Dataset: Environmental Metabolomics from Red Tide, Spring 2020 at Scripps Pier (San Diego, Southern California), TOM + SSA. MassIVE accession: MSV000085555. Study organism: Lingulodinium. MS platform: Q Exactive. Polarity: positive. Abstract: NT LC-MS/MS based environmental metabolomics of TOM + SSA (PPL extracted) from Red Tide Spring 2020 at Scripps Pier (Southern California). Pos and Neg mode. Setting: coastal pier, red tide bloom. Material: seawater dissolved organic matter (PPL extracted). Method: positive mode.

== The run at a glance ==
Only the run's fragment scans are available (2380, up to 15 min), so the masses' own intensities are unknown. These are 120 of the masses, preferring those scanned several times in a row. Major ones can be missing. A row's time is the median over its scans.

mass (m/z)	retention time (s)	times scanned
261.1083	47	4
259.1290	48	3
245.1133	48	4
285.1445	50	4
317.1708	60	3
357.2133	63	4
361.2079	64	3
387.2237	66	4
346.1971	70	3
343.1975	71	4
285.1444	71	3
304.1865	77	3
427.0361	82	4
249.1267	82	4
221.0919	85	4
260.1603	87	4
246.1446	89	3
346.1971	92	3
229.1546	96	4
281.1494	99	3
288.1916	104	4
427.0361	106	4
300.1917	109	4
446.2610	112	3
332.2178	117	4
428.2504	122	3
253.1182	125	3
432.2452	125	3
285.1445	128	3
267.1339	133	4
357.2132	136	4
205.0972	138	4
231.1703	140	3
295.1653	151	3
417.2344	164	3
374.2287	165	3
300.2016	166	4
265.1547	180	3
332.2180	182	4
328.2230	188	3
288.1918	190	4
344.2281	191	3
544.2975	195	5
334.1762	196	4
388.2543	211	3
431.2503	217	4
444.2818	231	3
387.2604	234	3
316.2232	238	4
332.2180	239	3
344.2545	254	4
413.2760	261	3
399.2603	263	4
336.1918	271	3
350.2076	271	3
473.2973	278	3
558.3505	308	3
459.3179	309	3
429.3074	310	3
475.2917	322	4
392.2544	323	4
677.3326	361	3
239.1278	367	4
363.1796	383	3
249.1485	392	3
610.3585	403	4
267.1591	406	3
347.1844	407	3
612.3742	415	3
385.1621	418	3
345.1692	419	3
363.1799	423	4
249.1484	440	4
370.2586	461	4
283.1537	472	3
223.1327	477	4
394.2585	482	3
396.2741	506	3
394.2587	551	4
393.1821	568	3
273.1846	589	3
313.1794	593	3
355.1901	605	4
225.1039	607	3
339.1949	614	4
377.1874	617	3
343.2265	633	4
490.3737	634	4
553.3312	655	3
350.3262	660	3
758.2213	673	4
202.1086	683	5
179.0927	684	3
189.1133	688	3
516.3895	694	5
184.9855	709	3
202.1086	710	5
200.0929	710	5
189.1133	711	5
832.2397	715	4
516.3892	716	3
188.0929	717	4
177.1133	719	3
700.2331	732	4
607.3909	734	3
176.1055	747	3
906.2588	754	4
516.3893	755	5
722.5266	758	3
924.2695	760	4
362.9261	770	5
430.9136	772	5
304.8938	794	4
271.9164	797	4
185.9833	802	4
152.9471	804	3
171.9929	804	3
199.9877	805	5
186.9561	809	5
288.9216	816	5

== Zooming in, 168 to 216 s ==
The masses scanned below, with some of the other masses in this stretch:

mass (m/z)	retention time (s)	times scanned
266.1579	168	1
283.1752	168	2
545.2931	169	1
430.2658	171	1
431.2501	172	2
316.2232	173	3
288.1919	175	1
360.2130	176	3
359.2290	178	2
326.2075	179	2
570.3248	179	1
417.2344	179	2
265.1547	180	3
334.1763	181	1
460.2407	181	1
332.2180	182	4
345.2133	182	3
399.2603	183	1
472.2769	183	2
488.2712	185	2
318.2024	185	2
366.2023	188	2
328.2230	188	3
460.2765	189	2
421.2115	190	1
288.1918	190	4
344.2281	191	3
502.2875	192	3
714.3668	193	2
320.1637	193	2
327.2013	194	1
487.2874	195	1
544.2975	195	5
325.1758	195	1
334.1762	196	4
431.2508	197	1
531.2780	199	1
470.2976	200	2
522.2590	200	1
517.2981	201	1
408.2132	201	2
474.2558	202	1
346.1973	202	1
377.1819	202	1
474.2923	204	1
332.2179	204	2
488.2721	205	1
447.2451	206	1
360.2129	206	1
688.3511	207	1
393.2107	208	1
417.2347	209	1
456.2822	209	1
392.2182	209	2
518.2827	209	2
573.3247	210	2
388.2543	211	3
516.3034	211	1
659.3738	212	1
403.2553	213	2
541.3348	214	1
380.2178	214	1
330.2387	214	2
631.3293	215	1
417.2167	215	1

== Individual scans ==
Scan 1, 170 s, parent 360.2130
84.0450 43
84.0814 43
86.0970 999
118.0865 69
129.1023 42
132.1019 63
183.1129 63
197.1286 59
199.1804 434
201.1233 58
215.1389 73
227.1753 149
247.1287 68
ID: C16H30N3O6+; most likely C16H29N3O6 as [M+H]+. No structure assigned.
Peak assignments: 84.0450 C4H6NO+ | 84.0814 C5H10N+ | 86.0970 C5H12N+ | 118.0865 C5H12NO2+ | 132.1019 C6H14NO2+ | 183.1129 C9H15N2O2+ | 197.1286 C10H17N2O2+ | 199.1804 C11H23N2O+ | 201.1233 C9H17N2O3+ | 215.1389 C10H19N2O3+ | 227.1753 C12H23N2O2+ | 247.1287 C10H19N2O5+
Structure candidates for C16H29N3O6 [M+H]+, most likely first: Ile-Ile-Asp, CCC(C)C(N)C(=O)NC(C(=O)NC(CC(=O)O)C(=O)O)C(C)CC (11%) | Ile-Leu-Asp, CCC(C)C(N)C(=O)NC(CC(C)C)C(=O)NC(CC(=O)O)C(=O)O (9%) | Leu-Ile-Asp, CCC(C)C(NC(=O)C(N)CC(C)C)C(=O)NC(CC(=O)O)C(=O)O (8%) | Leu-Leu-Asp, CC(C)CC(N)C(=O)NC(CC(C)C)C(=O)NC(CC(=O)O)C(=O)O (6%) | something else (66%)

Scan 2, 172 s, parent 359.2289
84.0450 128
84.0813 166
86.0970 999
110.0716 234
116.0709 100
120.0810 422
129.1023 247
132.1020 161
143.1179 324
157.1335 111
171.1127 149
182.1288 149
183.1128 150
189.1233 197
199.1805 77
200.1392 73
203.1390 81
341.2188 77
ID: Ion formula probably C16H31N4O5+.
Peak assignments: 84.0450 C4H6NO+ | 84.0813 C5H10N+ | 86.0970 C5H12N+ | 110.0716 C5H8N3+ | 116.0709 C5H10NO2+ | 132.1020 C6H14NO2+ | 143.1179 C7H15N2O+ | 157.1335 C8H17N2O+ | 171.1127 C8H15N2O2+ | 182.1288 C9H16N3O+ | 183.1128 C9H15N2O2+ | 189.1233 C8H17N2O3+ | 199.1805 C11H23N2O+ | 200.1392 C9H18N3O2+ | 203.1390 C9H19N2O3+ | 341.2188 C16H29N4O4+ (loss of H2O)
Structure candidates for C16H30N4O5 [M+H]+, most likely first: CC(C)CC(NC(=O)CNC(=O)C(CC(C)C)NC(=O)CN)C(=O)O (19%) | something else (81%)

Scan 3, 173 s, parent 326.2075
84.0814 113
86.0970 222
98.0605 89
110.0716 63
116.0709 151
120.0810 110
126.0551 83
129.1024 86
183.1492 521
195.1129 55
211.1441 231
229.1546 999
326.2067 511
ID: Tentatively Pro-Pro-Ile, CCC(C)C(NC(=O)C1CCCN1C(=O)C1CCCN1)C(=O)O or a related isomer (C16H27N3O4, [M+H]+). Class: Polypeptides.
Peak assignments: 84.0814 C5H10N+ | 86.0970 C5H12N+ | 98.0605 C5H8NO+ | 110.0716 C5H8N3+ | 116.0709 C5H10NO2+ | 126.0551 C6H8NO2+ | 183.1492 C10H19N2O+ | 195.1129 C10H15N2O2+ | 211.1441 C11H19N2O2+ | 229.1546 C11H21N2O3+ (loss of C5H7NO) | 326.2067 C16H28N3O4+ precursor
Structure candidates for C16H27N3O4 [M+H]+, most likely first: Pro-Pro-Ile, CCC(C)C(NC(=O)C1CCCN1C(=O)C1CCCN1)C(=O)O (34%) | something else (66%)

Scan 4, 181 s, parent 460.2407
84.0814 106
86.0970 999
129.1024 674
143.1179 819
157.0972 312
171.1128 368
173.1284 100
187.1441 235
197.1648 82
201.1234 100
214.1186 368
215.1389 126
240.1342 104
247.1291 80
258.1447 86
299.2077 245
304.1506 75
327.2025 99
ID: Ion formula probably C19H34N5O8+.
Peak assignments: 84.0814 C5H10N+ | 86.0970 C5H12N+ | 143.1179 C7H15N2O+ | 157.0972 C7H13N2O2+ | 171.1128 C8H15N2O2+ | 173.1284 C8H17N2O2+ | 187.1441 C9H19N2O2+ | 197.1648 C11H21N2O+ | 201.1234 C9H17N2O3+ | 214.1186 C9H16N3O3+ | 215.1389 C10H19N2O3+ | 240.1342 C11H18N3O3+ | 247.1291 C10H19N2O5+ | 258.1447 C11H20N3O4+ | 299.2077 C14H27N4O3+ | 304.1506 C12H22N3O6+

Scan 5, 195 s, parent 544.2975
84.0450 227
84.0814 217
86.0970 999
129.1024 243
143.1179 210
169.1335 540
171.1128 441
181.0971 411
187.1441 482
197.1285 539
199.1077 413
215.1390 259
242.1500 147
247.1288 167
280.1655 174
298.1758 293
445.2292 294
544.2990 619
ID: Tentatively CC(C)CC(NC(=O)C(NC(=O)C1CCCN1C(=O)C(N)C(C)C)C(C)O)C(=O)NC(CC(=O)O)C(=O)O or a related isomer (C24H41N5O9, [M+H]+). Class: Polypeptides.
Peak assignments: 84.0450 C4H6NO+ | 84.0814 C5H10N+ | 86.0970 C5H12N+ | 143.1179 C7H15N2O+ | 169.1335 C9H17N2O+ | 171.1128 C8H15N2O2+ | 181.0971 C9H13N2O2+ | 187.1441 C9H19N2O2+ | 197.1285 C10H17N2O2+ | 199.1077 C9H15N2O3+ | 215.1390 C10H19N2O3+ | 242.1500 C11H20N3O3+ | 247.1288 C10H19N2O5+ | 280.1655 C14H22N3O3+ | 298.1758 C14H24N3O4+ | 445.2292 C19H33N4O8+ (loss of C5H9NO) | 544.2990 C24H42N5O9+ precursor
Structure candidates for C24H41N5O9 [M+H]+, most likely first: CC(C)CC(NC(=O)C(NC(=O)C1CCCN1C(=O)C(N)C(C)C)C(C)O)C(=O)NC(CC(=O)O)C(=O)O (41%) | something else (59%)

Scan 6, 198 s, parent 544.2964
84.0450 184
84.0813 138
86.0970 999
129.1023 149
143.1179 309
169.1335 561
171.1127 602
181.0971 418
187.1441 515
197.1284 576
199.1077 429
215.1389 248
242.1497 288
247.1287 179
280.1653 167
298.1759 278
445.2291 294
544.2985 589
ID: Tentatively CC(C)CC(NC(=O)C(NC(=O)C1CCCN1C(=O)C(N)C(C)C)C(C)O)C(=O)NC(CC(=O)O)C(=O)O or a related isomer (C24H41N5O9, [M+H]+).
Peak assignments: 84.0450 C4H6NO+ | 84.0813 C5H10N+ | 86.0970 C5H12N+ | 143.1179 C7H15N2O+ | 169.1335 C9H17N2O+ | 171.1127 C8H15N2O2+ | 181.0971 C9H13N2O2+ | 187.1441 C9H19N2O2+ | 197.1284 C10H17N2O2+ | 199.1077 C9H15N2O3+ | 215.1389 C10H19N2O3+ | 242.1497 C11H20N3O3+ | 247.1287 C10H19N2O5+ | 280.1653 C14H22N3O3+ | 298.1759 C14H24N3O4+ | 445.2291 C19H33N4O8+ (loss of C5H9NO) | 544.2985 C24H42N5O9+ precursor
Structure candidates for C24H41N5O9 [M+H]+, most likely first: CC(C)CC(NC(=O)C(NC(=O)C1CCCN1C(=O)C(N)C(C)C)C(C)O)C(=O)NC(CC(=O)O)C(=O)O (41%) | something else (59%)

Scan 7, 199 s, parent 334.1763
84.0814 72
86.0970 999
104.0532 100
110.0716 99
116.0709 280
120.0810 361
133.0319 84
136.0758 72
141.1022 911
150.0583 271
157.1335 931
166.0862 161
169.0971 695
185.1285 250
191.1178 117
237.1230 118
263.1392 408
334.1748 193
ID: Tentatively Pro-Ala-Phe, CC(NC(=O)C1CCCN1)C(=O)NC(Cc1ccccc1)C(=O)O or a related isomer (C17H23N3O4, [M+H]+). A better scan would help confirm this.
Peak assignments: 84.0814 C5H10N+ | 86.0970 C5H12N+ | 110.0716 C5H8N3+ | 116.0709 C5H10NO2+ | 136.0758 C8H10NO+ | 141.1022 C7H13N2O+ | 157.1335 C8H17N2O+ | 166.0862 C9H12NO2+ | 169.0971 C8H13N2O2+ | 185.1285 C9H17N2O2+ | 191.1178 C11H15N2O+ | 237.1230 C12H17N2O3+ (loss of C5H7NO) | 263.1392 C14H19N2O3+ (loss of C3H5NO) | 334.1748 C17H24N3O4+ precursor

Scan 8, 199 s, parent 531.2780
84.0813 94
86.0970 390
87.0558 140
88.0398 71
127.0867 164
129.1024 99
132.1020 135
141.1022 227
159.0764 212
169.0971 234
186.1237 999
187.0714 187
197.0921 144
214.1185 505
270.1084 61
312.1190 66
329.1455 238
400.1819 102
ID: C22H39N6O9+; most likely C22H38N6O9 as [M+H]+. No structure assigned. Class: Carboxylic acids and derivatives.
Peak assignments: 84.0813 C5H10N+ | 86.0970 C5H12N+ | 87.0558 C3H7N2O+ | 88.0398 C3H6NO2+ | 127.0867 C6H11N2O+ | 132.1020 C6H14NO2+ | 141.1022 C7H13N2O+ | 159.0764 C6H11N2O3+ | 169.0971 C8H13N2O2+ | 186.1237 C8H16N3O2+ | 187.0714 C7H11N2O4+ | 197.0921 C9H13N2O3+ | 214.1185 C9H16N3O3+ | 270.1084 C11H16N3O5+ | 312.1190 C13H18N3O6+ | 329.1455 C13H21N4O6+ | 400.1819 C16H26N5O7+

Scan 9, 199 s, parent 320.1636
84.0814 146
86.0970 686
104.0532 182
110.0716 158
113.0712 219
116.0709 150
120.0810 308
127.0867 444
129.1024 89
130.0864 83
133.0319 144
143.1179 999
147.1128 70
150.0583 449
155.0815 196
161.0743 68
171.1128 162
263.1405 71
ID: C13H26N3O4S+; most likely C13H25N3O4S as [M+H]+. No structure assigned.
Peak assignments: 84.0814 C5H10N+ | 86.0970 C5H12N+ | 104.0532 C4H10NS+ | 110.0716 C5H8N3+ | 113.0712 C5H9N2O+ | 116.0709 C5H10NO2+ | 127.0867 C6H11N2O+ | 130.0864 C6H12NO2+ | 133.0319 C5H9O2S+ | 143.1179 C7H15N2O+ | 147.1128 C6H15N2O2+ | 150.0583 C5H12NO2S+ | 155.0815 C7H11N2O2+ | 161.0743 C6H13N2OS+ | 171.1128 C8H15N2O2+
Structure candidates for C13H25N3O4S [M+H]+, most likely first: Gly-Leu-Met, CSCCC(NC(=O)C(CC(C)C)NC(=O)CN)C(=O)O (21%) | Gly-Ile-Met, CCC(C)C(NC(=O)CN)C(=O)NC(CCSC)C(=O)O (4%) | something else (75%)

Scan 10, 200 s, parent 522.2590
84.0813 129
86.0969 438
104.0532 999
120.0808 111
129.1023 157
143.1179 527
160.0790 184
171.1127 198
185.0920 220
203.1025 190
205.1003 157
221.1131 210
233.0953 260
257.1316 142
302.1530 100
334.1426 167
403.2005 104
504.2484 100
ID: C21H40N5O8S+; most likely C21H39N5O8S as [M+H]+. No structure assigned. Class: Carboxylic acids and derivatives.
Peak assignments: 84.0813 C5H10N+ | 86.0969 C5H12N+ | 104.0532 C4H10NS+ | 143.1179 C7H15N2O+ | 160.0790 C7H14NOS+ | 171.1127 C8H15N2O2+ | 185.0920 C8H13N2O3+ | 203.1025 C8H15N2O4+ | 205.1003 C8H17N2O2S+ | 221.1131 C8H17N2O5+ | 233.0953 C9H17N2O3S+ | 257.1316 C12H21N2O2S+ | 302.1530 C13H24N3O3S+ | 334.1426 C13H24N3O5S+ | 403.2005 C17H31N4O5S+ | 504.2484 C21H38N5O7S+ (loss of H2O)

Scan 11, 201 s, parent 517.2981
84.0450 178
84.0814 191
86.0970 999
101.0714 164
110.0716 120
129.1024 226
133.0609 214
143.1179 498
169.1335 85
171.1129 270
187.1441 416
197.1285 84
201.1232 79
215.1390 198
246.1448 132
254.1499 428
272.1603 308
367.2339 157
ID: C22H41N6O8+; most likely C22H40N6O8 as [M+H]+. No structure assigned.
Peak assignments: 84.0450 C4H6NO+ | 84.0814 C5H10N+ | 86.0970 C5H12N+ | 101.0714 C4H9N2O+ | 110.0716 C5H8N3+ | 133.0609 C4H9N2O3+ | 143.1179 C7H15N2O+ | 169.1335 C9H17N2O+ | 171.1129 C8H15N2O2+ | 187.1441 C9H19N2O2+ | 197.1285 C10H17N2O2+ | 201.1232 C9H17N2O3+ | 215.1390 C10H19N2O3+ | 246.1448 C10H20N3O4+ | 254.1499 C12H20N3O3+ | 272.1603 C12H22N3O4+

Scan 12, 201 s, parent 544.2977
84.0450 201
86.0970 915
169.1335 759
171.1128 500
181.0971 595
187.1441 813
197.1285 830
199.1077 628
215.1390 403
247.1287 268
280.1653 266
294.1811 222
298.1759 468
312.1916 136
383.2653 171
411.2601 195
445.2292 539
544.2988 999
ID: Tentatively CC(C)CC(NC(=O)C(NC(=O)C1CCCN1C(=O)C(N)C(C)C)C(C)O)C(=O)NC(CC(=O)O)C(=O)O or a related isomer (C24H41N5O9, [M+H]+). Class: Polypeptides.
Peak assignments: 84.0450 C4H6NO+ | 86.0970 C5H12N+ | 169.1335 C9H17N2O+ | 171.1128 C8H15N2O2+ | 181.0971 C9H13N2O2+ | 187.1441 C9H19N2O2+ | 197.1285 C10H17N2O2+ | 199.1077 C9H15N2O3+ | 215.1390 C10H19N2O3+ | 247.1287 C10H19N2O5+ | 280.1653 C14H22N3O3+ | 294.1811 C15H24N3O3+ | 298.1759 C14H24N3O4+ | 312.1916 C15H26N3O4+ | 445.2292 C19H33N4O8+ (loss of C5H9NO) | 544.2988 C24H42N5O9+ precursor
Structure candidates for C24H41N5O9 [M+H]+, most likely first: CC(C)CC(NC(=O)C(NC(=O)C1CCCN1C(=O)C(N)C(C)C)C(C)O)C(=O)NC(CC(=O)O)C(=O)O (41%) | something else (59%)

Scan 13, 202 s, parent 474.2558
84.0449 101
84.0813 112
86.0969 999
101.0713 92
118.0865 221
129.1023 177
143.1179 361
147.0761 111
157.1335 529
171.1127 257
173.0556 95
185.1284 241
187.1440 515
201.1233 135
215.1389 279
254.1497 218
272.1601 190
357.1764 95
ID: C20H36N5O8+; most likely C20H35N5O8 as [M+H]+. No structure assigned.
Peak assignments: 84.0449 C4H6NO+ | 84.0813 C5H10N+ | 86.0969 C5H12N+ | 101.0713 C4H9N2O+ | 118.0865 C5H12NO2+ | 143.1179 C7H15N2O+ | 147.0761 C5H11N2O3+ | 157.1335 C8H17N2O+ | 171.1127 C8H15N2O2+ | 173.0556 C6H9N2O4+ | 185.1284 C9H17N2O2+ | 187.1440 C9H19N2O2+ | 201.1233 C9H17N2O3+ | 215.1389 C10H19N2O3+ | 254.1497 C12H20N3O3+ | 272.1601 C12H22N3O4+ | 357.1764 C15H25N4O6+

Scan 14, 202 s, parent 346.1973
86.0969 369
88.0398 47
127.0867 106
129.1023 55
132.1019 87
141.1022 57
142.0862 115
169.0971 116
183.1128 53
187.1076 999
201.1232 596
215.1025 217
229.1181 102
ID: C15H28N3O6+; most likely C15H27N3O6 as [M+H]+. No structure assigned. Class: Polypeptides.
Peak assignments: 86.0969 C5H12N+ | 88.0398 C3H6NO2+ | 127.0867 C6H11N2O+ | 132.1019 C6H14NO2+ | 141.1022 C7H13N2O+ | 142.0862 C7H12NO2+ | 169.0971 C8H13N2O2+ | 183.1128 C9H15N2O2+ | 187.1076 C8H15N2O3+ | 201.1232 C9H17N2O3+ | 215.1025 C9H15N2O4+ | 229.1181 C10H17N2O4+
Structure candidates for C15H27N3O6 [M+H]+, most likely first: Val-Asp-Ile, CCC(C)C(NC(=O)C(CC(=O)O)NC(=O)C(N)C(C)C)C(=O)O (6%) | Asp-Val-Ile, CCC(C)C(NC(=O)C(NC(=O)C(N)CC(=O)O)C(C)C)C(=O)O (4%) | Leu-Asp-Val, CC(C)CC(N)C(=O)NC(CC(=O)O)C(=O)NC(C(=O)O)C(C)C (4%) | Val-Asp-Leu, CC(C)CC(NC(=O)C(CC(=O)O)NC(=O)C(N)C(C)C)C(=O)O (3%) | Asp-Val-Leu, CC(C)CC(NC(=O)C(NC(=O)C(N)CC(=O)O)C(C)C)C(=O)O (3%) | something else (80%)

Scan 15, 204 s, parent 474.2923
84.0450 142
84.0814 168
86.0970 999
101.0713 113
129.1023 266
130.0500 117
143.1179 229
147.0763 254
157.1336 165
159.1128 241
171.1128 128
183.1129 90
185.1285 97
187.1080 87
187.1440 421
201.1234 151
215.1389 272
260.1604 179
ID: C21H40N5O7+; most likely C21H39N5O7 as [M+H]+. No structure assigned.
Peak assignments: 84.0450 C4H6NO+ | 84.0814 C5H10N+ | 86.0970 C5H12N+ | 101.0713 C4H9N2O+ | 130.0500 C5H8NO3+ | 143.1179 C7H15N2O+ | 147.0763 C5H11N2O3+ | 157.1336 C8H17N2O+ | 159.1128 C7H15N2O2+ | 171.1128 C8H15N2O2+ | 183.1129 C9H15N2O2+ | 185.1285 C9H17N2O2+ | 187.1080 C8H15N2O3+ | 187.1440 C9H19N2O2+ | 201.1234 C9H17N2O3+ | 215.1389 C10H19N2O3+ | 260.1604 C11H22N3O4+

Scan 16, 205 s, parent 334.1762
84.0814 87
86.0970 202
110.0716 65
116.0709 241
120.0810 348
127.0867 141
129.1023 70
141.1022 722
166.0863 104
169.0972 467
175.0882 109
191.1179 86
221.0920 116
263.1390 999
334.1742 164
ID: [M+H]+ of C17H23N3O4; probably Ala-Pro-Phe, CC(N)C(=O)N1CCCC1C(=O)NC(Cc1ccccc1)C(=O)O or a near isomer.
Peak assignments: 84.0814 C5H10N+ | 86.0970 C5H12N+ | 110.0716 C5H8N3+ | 116.0709 C5H10NO2+ | 127.0867 C6H11N2O+ | 141.1022 C7H13N2O+ | 166.0863 C9H12NO2+ | 169.0972 C8H13N2O2+ | 191.1179 C11H15N2O+ | 221.0920 C11H13N2O3+ | 263.1390 C14H19N2O3+ (loss of C3H5NO) | 334.1742 C17H24N3O4+ precursor

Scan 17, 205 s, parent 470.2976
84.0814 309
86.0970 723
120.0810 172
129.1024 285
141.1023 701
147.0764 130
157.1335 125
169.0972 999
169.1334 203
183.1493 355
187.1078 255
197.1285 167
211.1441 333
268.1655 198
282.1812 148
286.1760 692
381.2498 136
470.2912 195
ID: C22H40N5O6+; most likely C22H39N5O6 as [M+H]+. No structure assigned.
Peak assignments: 84.0814 C5H10N+ | 86.0970 C5H12N+ | 141.1023 C7H13N2O+ | 147.0764 C5H11N2O3+ | 157.1335 C8H17N2O+ | 169.0972 C8H13N2O2+ | 169.1334 C9H17N2O+ | 183.1493 C10H19N2O+ | 187.1078 C8H15N2O3+ | 197.1285 C10H17N2O2+ | 211.1441 C11H19N2O2+ | 268.1655 C13H22N3O3+ | 282.1812 C14H24N3O3+ | 286.1760 C13H24N3O4+ | 381.2498 C19H33N4O4+ (loss of C3H7NO2)

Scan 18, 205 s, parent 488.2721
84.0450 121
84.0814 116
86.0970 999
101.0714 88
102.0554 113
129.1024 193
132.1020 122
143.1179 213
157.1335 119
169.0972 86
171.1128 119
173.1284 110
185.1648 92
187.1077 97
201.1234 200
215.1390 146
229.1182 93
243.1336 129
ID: C21H38N5O8+; most likely C21H37N5O8 as [M+H]+. No structure assigned.
Peak assignments: 84.0450 C4H6NO+ | 84.0814 C5H10N+ | 86.0970 C5H12N+ | 101.0714 C4H9N2O+ | 102.0554 C4H8NO2+ | 132.1020 C6H14NO2+ | 143.1179 C7H15N2O+ | 157.1335 C8H17N2O+ | 169.0972 C8H13N2O2+ | 171.1128 C8H15N2O2+ | 173.1284 C8H17N2O2+ | 185.1648 C10H21N2O+ | 187.1077 C8H15N2O3+ | 201.1234 C9H17N2O3+ | 215.1390 C10H19N2O3+ | 229.1182 C10H17N2O4+ | 243.1336 C11H19N2O4+

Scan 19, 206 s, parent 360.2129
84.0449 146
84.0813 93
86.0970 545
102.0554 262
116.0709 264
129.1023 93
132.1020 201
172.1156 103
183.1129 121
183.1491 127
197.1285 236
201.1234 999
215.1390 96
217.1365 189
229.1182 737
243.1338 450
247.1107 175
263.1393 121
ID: C16H30N3O6+; most likely C16H29N3O6 as [M+H]+. No structure assigned.
Peak assignments: 84.0449 C4H6NO+ | 84.0813 C5H10N+ | 86.0970 C5H12N+ | 102.0554 C4H8NO2+ | 116.0709 C5H10NO2+ | 132.1020 C6H14NO2+ | 183.1129 C9H15N2O2+ | 183.1491 C10H19N2O+ | 197.1285 C10H17N2O2+ | 201.1234 C9H17N2O3+ | 215.1390 C10H19N2O3+ | 229.1182 C10H17N2O4+ | 243.1338 C11H19N2O4+ | 263.1393 C14H19N2O3+

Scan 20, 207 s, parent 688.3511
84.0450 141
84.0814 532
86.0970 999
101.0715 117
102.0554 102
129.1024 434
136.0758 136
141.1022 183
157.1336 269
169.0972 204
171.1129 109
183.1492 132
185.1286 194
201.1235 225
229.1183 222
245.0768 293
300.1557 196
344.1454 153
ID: Low-mass fragments fit 171.1129 C8H15N2O2+, 169.0972 C8H13N2O2+, 157.1336 C8H17N2O+, 141.1022 C7H13N2O+, 136.0758 C8H10NO+, 102.0554 C4H8NO2+, 101.0715 C4H9N2O+, 86.0970 C5H12N+, 84.0814 C5H10N+, 84.0450 C4H6NO+. Commonly read as 86.0970 (leucine or isoleucine immonium), 84.0814 (lysine or pipecolate immonium), though other structures fit.

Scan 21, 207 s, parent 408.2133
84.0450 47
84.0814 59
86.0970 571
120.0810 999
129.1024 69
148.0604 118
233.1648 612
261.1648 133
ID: C20H30N3O6+; most likely C20H29N3O6 as [M+H]+. No structure assigned.
Peak assignments: 84.0450 C4H6NO+ | 84.0814 C5H10N+ | 86.0970 C5H12N+ | 148.0604 C5H10NO4+ | 233.1648 C14H21N2O+
Structure candidates for C20H29N3O6 [M+H]+, most likely first: Leu-Phe-Glu, CC(C)CC(N)C(=O)NC(Cc1ccccc1)C(=O)NC(CCC(=O)O)C(=O)O (28%) | Ile-Phe-Glu, CCC(C)C(N)C(=O)NC(Cc1ccccc1)C(=O)NC(CCC(=O)O)C(=O)O (17%) | something else (55%)

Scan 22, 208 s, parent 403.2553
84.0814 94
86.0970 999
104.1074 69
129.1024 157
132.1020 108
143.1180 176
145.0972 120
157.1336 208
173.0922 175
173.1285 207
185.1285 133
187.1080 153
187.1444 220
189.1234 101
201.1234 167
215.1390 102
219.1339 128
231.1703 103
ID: Ion formula probably C18H35N4O6+.
Peak assignments: 84.0814 C5H10N+ | 86.0970 C5H12N+ | 104.1074 C5H14NO+ | 132.1020 C6H14NO2+ | 143.1180 C7H15N2O+ | 145.0972 C6H13N2O2+ | 157.1336 C8H17N2O+ | 173.0922 C7H13N2O3+ | 173.1285 C8H17N2O2+ | 185.1285 C9H17N2O2+ | 187.1080 C8H15N2O3+ | 187.1444 C9H19N2O2+ | 189.1234 C8H17N2O3+ | 201.1234 C9H17N2O3+ | 215.1390 C10H19N2O3+ | 219.1339 C9H19N2O4+ | 231.1703 C11H23N2O3+

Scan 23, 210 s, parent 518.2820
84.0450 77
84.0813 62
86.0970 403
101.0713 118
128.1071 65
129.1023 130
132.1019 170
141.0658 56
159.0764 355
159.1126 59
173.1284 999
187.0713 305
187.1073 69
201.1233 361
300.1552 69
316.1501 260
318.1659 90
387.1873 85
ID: C22H40N5O9+; most likely C22H39N5O9 as [M+H]+. No structure assigned.
Peak assignments: 84.0450 C4H6NO+ | 84.0813 C5H10N+ | 86.0970 C5H12N+ | 101.0713 C4H9N2O+ | 128.1071 C7H14NO+ | 132.1019 C6H14NO2+ | 141.0658 C6H9N2O2+ | 159.0764 C6H11N2O3+ | 159.1126 C7H15N2O2+ | 173.1284 C8H17N2O2+ | 187.0713 C7H11N2O4+ | 187.1073 C8H15N2O3+ | 201.1233 C9H17N2O3+ | 300.1552 C13H22N3O5+ | 316.1501 C13H22N3O6+ | 318.1659 C13H24N3O6+ | 387.1873 C16H27N4O7+

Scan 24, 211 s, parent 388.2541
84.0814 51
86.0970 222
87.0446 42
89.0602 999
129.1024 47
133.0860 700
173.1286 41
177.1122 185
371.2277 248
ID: Composition C16H38NO9+; not identified further.
Peak assignments: 87.0446 C4H7O2+ | 89.0602 C4H9O2+ | 133.0860 C6H13O3+ | 177.1122 C8H17O4+ | 371.2277 C16H35O9+ (loss of NH3)

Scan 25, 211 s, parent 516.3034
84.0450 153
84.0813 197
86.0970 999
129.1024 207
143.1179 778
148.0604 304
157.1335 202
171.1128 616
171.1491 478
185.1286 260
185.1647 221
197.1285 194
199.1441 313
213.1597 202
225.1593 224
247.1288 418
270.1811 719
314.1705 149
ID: C23H42N5O8+; most likely C23H41N5O8 as [M+H]+. No structure assigned.
Peak assignments: 84.0450 C4H6NO+ | 84.0813 C5H10N+ | 86.0970 C5H12N+ | 143.1179 C7H15N2O+ | 148.0604 C5H10NO4+ | 157.1335 C8H17N2O+ | 171.1128 C8H15N2O2+ | 171.1491 C9H19N2O+ | 185.1286 C9H17N2O2+ | 185.1647 C10H21N2O+ | 197.1285 C10H17N2O2+ | 199.1441 C10H19N2O2+ | 213.1597 C11H21N2O2+ | 225.1593 C12H21N2O2+ | 247.1288 C10H19N2O5+ | 270.1811 C13H24N3O3+ | 314.1705 C14H24N3O5+

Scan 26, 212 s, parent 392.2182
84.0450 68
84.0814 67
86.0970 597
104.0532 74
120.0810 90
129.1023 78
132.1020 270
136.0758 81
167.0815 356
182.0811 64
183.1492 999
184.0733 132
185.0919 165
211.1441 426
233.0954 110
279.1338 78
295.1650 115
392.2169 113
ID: C20H30N3O5+; most likely C20H29N3O5 as [M+H]+. No structure assigned. A better scan would help confirm this.
Peak assignments: 84.0450 C4H6NO+ | 84.0814 C5H10N+ | 86.0970 C5H12N+ | 132.1020 C6H14NO2+ | 136.0758 C8H10NO+ | 167.0815 C8H11N2O2+ | 182.0811 C9H12NO3+ | 183.1492 C10H19N2O+ | 185.0919 C8H13N2O3+ | 211.1441 C11H19N2O2+ | 279.1338 C14H19N2O4+ | 295.1650 C15H23N2O4+ (loss of C5H7NO) | 392.2169 C20H30N3O5+ precursor

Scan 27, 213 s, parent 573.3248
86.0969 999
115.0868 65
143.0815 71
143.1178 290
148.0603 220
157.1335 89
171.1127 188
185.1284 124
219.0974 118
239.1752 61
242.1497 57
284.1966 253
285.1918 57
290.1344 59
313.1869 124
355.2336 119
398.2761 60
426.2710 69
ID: C25H45N6O9+; most likely C25H44N6O9 as [M+H]+. No structure assigned.
Peak assignments: 86.0969 C5H12N+ | 115.0868 C5H11N2O+ | 143.0815 C6H11N2O2+ | 143.1178 C7H15N2O+ | 148.0603 C5H10NO4+ | 157.1335 C8H17N2O+ | 171.1127 C8H15N2O2+ | 185.1284 C9H17N2O2+ | 219.0974 C8H15N2O5+ | 239.1752 C13H23N2O2+ | 242.1497 C11H20N3O3+ | 284.1966 C14H26N3O3+ | 285.1918 C13H25N4O3+ | 290.1344 C11H20N3O6+

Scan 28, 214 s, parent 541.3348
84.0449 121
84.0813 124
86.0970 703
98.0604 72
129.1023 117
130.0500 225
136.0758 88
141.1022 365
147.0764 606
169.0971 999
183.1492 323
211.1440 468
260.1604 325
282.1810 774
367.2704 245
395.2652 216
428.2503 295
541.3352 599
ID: C25H45N6O7+; most likely C25H44N6O7 as [M+H]+. No structure assigned. Class: Polypeptides.
Peak assignments: 84.0449 C4H6NO+ | 84.0813 C5H10N+ | 86.0970 C5H12N+ | 98.0604 C5H8NO+ | 130.0500 C5H8NO3+ | 136.0758 C8H10NO+ | 141.1022 C7H13N2O+ | 147.0764 C5H11N2O3+ | 169.0971 C8H13N2O2+ | 183.1492 C10H19N2O+ | 211.1440 C11H19N2O2+ | 260.1604 C11H22N3O4+ | 282.1810 C14H24N3O3+ | 395.2652 C20H35N4O4+ | 428.2503 C19H34N5O6+ | 541.3352 C25H45N6O7+ precursor

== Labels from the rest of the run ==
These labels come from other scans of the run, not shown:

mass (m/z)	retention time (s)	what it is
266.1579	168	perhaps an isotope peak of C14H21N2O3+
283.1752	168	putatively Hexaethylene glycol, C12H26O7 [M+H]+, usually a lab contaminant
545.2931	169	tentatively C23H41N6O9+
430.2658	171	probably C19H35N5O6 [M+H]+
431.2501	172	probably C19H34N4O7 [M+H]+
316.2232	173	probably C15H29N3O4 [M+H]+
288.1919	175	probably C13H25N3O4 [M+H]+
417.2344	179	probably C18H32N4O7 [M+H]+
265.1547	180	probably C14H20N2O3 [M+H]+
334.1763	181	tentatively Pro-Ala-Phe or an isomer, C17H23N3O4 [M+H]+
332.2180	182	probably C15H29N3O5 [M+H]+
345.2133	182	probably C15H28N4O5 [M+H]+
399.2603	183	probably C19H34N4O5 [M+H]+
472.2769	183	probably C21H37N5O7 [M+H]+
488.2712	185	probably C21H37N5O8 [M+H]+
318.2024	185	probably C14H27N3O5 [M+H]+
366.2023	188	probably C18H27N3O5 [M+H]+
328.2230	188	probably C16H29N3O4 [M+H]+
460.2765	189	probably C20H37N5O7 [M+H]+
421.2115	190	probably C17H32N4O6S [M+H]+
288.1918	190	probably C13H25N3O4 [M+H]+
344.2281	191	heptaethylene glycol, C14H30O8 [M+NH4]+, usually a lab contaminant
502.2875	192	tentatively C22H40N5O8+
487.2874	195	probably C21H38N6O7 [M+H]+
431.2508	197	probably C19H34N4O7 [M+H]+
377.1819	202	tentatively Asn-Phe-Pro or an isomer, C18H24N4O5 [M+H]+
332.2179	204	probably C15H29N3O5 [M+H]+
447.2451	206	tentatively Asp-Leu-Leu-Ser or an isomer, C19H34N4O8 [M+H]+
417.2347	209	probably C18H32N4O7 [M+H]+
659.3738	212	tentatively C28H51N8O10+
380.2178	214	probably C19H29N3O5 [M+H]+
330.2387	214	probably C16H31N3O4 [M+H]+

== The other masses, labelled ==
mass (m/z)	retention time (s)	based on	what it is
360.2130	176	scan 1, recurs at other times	probably C16H29N3O6 [M+H]+ (perhaps background, or a peak's tail)
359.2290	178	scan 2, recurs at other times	tentatively C16H31N4O5+ (perhaps background, or a peak's tail)
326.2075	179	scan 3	tentatively Pro-Pro-Ile or an isomer, C16H27N3O4 [M+H]+
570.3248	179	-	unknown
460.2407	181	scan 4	tentatively C19H34N5O8+
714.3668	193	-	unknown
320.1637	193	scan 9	probably C13H25N3O4S [M+H]+
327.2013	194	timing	probably [M+H]+ of the molecule that gives 344.2281 (heptaethylene glycol), usually a lab contaminant
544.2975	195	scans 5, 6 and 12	tentatively CC(C)CC(NC(=O)C(NC(=O)C1CCCN1C(=O)C(N)C(C)C)C(C)O)C(=O)NC(CC(=O)O)C(=O)O or an isomer, C24H41N5O9 [M+H]+
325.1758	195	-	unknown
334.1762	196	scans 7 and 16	likely Ala-Pro-Phe or an isomer, C17H23N3O4 [M+H]+
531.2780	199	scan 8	probably C22H38N6O9 [M+H]+
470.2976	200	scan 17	probably C22H39N5O6 [M+H]+
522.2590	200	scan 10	probably C21H39N5O8S [M+H]+
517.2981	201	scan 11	probably C22H40N6O8 [M+H]+
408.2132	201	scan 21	probably C20H29N3O6 [M+H]+
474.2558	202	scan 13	probably C20H35N5O8 [M+H]+
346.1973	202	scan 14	probably C15H27N3O6 [M+H]+
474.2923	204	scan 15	probably C21H39N5O7 [M+H]+
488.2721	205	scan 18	probably C21H37N5O8 [M+H]+
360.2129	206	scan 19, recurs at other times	probably C16H29N3O6 [M+H]+ (perhaps background, or a peak's tail)
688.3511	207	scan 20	unknown
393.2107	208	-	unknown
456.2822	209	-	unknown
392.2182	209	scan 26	probably C20H29N3O5 [M+H]+
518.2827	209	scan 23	probably C22H39N5O9 [M+H]+
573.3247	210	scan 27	probably C25H44N6O9 [M+H]+
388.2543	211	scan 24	C16H38NO9+, in a PEG-type series, so probably a contaminant
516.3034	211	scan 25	probably C23H41N5O8 [M+H]+
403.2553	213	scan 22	tentatively C18H35N4O6+
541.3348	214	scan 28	probably C25H44N6O7 [M+H]+
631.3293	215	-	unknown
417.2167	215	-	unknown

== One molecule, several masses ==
- At 191 s, 2 masses probably come from one molecule, heptaethylene glycol (C14H30O8), usually a lab contaminant: 344.2281 [M+NH4]+ and 327.2013 [M+H]+.